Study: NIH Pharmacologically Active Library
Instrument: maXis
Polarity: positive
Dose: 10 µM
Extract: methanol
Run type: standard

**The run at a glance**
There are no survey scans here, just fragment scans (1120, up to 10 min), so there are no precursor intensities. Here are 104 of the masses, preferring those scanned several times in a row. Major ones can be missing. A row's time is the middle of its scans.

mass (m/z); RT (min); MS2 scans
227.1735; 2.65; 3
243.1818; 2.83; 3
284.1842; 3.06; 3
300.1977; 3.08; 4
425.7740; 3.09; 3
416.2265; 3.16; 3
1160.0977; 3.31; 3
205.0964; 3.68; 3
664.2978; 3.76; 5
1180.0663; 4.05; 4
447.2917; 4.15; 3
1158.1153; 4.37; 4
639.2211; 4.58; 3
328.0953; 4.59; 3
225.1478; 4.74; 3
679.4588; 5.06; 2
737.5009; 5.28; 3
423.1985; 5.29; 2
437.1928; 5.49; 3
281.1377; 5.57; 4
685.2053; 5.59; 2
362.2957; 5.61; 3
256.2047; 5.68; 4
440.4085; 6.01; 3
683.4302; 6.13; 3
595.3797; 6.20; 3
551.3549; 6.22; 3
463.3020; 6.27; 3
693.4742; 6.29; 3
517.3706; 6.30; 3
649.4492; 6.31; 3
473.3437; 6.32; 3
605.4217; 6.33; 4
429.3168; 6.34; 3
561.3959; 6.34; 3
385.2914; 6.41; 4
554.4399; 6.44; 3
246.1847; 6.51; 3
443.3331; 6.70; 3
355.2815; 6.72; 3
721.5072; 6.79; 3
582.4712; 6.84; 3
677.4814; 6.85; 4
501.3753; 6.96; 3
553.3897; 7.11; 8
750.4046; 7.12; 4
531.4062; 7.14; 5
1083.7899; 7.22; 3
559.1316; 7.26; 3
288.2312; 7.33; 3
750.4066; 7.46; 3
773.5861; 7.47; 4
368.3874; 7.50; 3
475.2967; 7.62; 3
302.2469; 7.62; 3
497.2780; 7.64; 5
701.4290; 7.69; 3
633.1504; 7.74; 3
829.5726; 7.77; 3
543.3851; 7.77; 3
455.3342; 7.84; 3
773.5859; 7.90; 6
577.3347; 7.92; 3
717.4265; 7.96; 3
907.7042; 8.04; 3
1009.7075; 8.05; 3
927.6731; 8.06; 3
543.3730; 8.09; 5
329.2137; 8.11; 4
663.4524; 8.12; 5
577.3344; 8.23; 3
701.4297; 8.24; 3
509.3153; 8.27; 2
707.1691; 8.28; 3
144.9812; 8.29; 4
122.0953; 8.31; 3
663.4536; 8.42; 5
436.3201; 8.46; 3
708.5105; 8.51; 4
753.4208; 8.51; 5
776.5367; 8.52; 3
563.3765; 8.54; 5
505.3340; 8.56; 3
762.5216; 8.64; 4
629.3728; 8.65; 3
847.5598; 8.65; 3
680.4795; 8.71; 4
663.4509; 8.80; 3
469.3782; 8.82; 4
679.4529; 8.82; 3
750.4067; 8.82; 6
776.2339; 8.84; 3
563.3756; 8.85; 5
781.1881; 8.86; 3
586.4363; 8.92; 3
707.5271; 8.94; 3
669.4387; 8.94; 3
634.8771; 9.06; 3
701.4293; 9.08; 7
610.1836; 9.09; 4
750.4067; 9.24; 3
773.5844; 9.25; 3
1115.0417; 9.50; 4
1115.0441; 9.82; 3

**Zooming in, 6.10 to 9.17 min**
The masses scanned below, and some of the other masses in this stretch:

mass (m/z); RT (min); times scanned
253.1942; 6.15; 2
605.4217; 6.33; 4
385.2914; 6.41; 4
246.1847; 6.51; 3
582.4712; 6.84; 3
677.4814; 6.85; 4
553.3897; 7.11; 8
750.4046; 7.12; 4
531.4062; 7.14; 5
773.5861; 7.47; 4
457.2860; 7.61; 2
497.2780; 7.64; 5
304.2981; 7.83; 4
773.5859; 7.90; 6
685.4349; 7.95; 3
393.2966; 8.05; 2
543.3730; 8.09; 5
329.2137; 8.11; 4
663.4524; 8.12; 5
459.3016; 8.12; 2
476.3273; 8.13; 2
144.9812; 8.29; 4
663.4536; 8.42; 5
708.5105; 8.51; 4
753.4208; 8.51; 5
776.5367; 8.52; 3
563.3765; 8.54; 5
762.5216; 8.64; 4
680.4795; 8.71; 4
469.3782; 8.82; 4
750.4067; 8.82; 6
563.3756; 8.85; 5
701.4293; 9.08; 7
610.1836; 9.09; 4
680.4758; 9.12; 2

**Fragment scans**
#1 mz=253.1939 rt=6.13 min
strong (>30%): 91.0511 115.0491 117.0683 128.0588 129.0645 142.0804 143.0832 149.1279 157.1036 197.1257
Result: Tentative composition C19H25+. Much of the strong signal is not assigned to this ion.

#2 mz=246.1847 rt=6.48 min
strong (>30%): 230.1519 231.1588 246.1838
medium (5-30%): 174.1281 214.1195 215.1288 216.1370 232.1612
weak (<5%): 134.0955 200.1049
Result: Likely formula C16H23NO ([M+H]+, ion C16H24NO+). Estimated probability 0.92.
Assigned peaks:
- 174.1281: C12H16N+ (loss of C4H8O)
- 216.1370: C14H18NO+ (loss of C2H6)
- 230.1519: C15H20NO+ (loss of CH4)
- 246.1838: C16H24NO+ (precursor)
Structure candidates for C16H23NO [M+H]+, most likely first:
- 5,7-ditert-butyl-2-methyl-1,3-benzoxazole, Cc1nc2cc(C(C)(C)C)cc(C(C)(C)C)c2o1: 33%
- 6,8-ditert-butyl-2H-pyrano[2,3-c]pyridine, CC(C)(C)c1cc2c(c(C(C)(C)C)n1)OCC=C2: 4%
- not listed: 63%

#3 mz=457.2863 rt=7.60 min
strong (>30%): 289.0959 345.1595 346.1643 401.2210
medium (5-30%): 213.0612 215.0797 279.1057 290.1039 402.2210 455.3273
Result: The ion is C28H42O3P+. Another ion of the same compound would help confirm this. Estimated probability 0.93.
Assigned peaks:
- 289.0959: C16H18O3P+
- 345.1595: C20H26O3P+
- 401.2210: C24H34O3P+ (loss of C4H8)

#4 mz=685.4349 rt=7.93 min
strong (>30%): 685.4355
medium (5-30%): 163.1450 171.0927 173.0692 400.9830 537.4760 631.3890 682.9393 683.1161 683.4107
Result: The ion is C42H63NaO4P+. Another ion of the same compound would help confirm this.

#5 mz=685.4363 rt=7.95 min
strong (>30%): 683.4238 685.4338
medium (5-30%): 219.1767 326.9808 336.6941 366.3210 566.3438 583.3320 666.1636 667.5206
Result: The ion is C42H63NaO4P+. Another ion of the same compound would help confirm this.

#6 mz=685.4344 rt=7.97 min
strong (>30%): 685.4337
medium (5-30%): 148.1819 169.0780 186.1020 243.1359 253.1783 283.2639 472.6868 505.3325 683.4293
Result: Tentative composition C42H63NaO4P+. Another ion of the same compound would help confirm this.

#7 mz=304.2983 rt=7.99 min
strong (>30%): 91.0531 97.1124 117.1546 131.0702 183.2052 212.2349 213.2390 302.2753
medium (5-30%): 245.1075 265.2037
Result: Tentative composition C21H38N+. Much of the strong signal is not assigned to this ion.

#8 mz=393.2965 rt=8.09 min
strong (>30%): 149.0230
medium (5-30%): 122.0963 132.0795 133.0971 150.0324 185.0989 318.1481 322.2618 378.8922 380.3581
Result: Tentative composition C22H42NaO4+. A better scan would help confirm this.

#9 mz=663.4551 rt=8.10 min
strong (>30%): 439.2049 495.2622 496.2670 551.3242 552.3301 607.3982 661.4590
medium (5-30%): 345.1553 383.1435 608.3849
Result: Tentatively Tris(2,4-di-tert-butylphenyl)phosphate, CC(C)(C)c1ccc(OP(=O)(Oc2ccc(C(C)(C)C)cc2C(C)(C)C)Oc2ccc(C(C)(C)C)cc2C(C)(C)C)c(C(C)(C)C)c1 or a related isomer (C42H63O4P, [M+H]+).

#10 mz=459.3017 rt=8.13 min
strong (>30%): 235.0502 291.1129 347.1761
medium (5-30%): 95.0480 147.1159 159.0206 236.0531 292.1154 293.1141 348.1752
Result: Likely formula C28H43O3P ([M+H]+, ion C28H44O3P+). Estimated probability 0.89. Likely class: Benzene and substituted derivatives.
Assigned peaks:
- 147.1159: C11H15+
- 235.0502: C12H12O3P+
- 291.1129: C16H20O3P+
- 347.1761: C20H28O3P+
Structure candidates for C28H43O3P [M+H]+, most likely first:
- bis(2,4-ditert-butylphenyl) hydrogen phosphite, CC(C)(C)c1ccc(OP(O)Oc2ccc(C(C)(C)C)cc2C(C)(C)C)c(C(C)(C)C)c1: 49%
- bis(3,5-ditert-butylphenyl) hydrogen phosphite, CC(C)(C)c1cc(OP(O)Oc2cc(C(C)(C)C)cc(C(C)(C)C)c2)cc(C(C)(C)C)c1: 3%
- bis(3,4-ditert-butylphenyl) hydrogen phosphite, CC(C)(C)c1ccc(OP(O)Oc2ccc(C(C)(C)C)c(C(C)(C)C)c2)cc1C(C)(C)C: 3%
- not listed: 45%

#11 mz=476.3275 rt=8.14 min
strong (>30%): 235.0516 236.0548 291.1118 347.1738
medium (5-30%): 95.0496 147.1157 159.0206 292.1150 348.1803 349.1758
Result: Appears at about the same time as scan 10, and together they fit one molecule, C28H43O3P, as [M+H]+ there and [M+NH4]+ here. From this scan alone: Tentative composition C30H42N3O2+. A better scan would help confirm this. Estimated probability 0.80.
Assigned peaks:
- 95.0496: C6H7O+
- 147.1157: C11H15+
- 291.1118: C18H15N2O2+
- 347.1738: C22H23N2O2+

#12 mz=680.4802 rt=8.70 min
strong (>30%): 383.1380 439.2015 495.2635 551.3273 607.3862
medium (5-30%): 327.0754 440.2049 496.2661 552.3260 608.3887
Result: The ion is C42H67NO4P+. Estimated probability 0.94.
Assigned peaks:
- 327.0754: C18H16O4P+
- 383.1380: C22H24O4P+
- 439.2015: C26H32O4P+
- 495.2635: C30H40O4P+
- 551.3273: C34H48O4P+
- 552.3260: C33H47NO4P+
- 607.3862: C38H56O4P+ (loss of C4H11N)

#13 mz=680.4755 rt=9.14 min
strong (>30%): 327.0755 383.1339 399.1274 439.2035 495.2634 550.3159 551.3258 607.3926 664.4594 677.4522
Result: Tentative composition C42H67NO4P+. Another ion of the same compound would help confirm this.

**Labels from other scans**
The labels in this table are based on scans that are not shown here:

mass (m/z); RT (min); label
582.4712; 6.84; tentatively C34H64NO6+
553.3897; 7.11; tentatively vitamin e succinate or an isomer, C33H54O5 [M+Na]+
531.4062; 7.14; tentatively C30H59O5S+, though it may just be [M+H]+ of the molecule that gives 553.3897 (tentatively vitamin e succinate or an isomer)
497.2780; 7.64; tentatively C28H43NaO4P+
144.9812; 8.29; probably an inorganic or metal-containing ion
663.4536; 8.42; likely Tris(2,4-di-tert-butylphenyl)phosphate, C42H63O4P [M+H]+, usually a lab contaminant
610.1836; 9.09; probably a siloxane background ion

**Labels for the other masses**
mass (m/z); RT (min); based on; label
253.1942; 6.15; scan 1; tentatively C19H25+ (the spectrum may be mixed)
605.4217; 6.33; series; probably an ethoxylated polymer, in a series 44.026 Da apart in neutral mass
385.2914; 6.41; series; probably an ethoxylated polymer, in a series 44.026 Da apart in neutral mass
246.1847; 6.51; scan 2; probably C16H23NO [M+H]+
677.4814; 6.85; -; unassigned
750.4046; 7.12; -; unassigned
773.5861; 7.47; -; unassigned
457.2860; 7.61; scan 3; probably C28H42O3P+
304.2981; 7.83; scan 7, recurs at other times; tentatively C21H38N+ (the spectrum may be mixed) (perhaps background, or a peak's tail)
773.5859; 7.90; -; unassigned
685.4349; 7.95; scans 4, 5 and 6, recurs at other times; probably C42H63NaO4P+ (perhaps background, or a peak's tail)
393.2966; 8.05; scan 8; tentatively C22H42NaO4+
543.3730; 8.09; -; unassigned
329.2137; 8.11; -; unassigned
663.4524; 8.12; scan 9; tentatively Tris(2,4-di-tert-butylphenyl)phosphate or an isomer, C42H63O4P [M+H]+, usually a lab contaminant
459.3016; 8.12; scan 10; probably C28H43O3P [M+H]+
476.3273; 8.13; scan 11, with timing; tentatively C30H42N3O2+, though it may just be [M+NH4]+ of the molecule that gives 459.3016 (C28H43O3P)
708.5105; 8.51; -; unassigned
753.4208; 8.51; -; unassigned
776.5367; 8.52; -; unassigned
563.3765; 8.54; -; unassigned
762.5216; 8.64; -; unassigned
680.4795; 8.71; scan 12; C42H67NO4P+
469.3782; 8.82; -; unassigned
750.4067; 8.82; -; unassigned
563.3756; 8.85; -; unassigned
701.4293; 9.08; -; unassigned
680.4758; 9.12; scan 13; tentatively C42H67NO4P+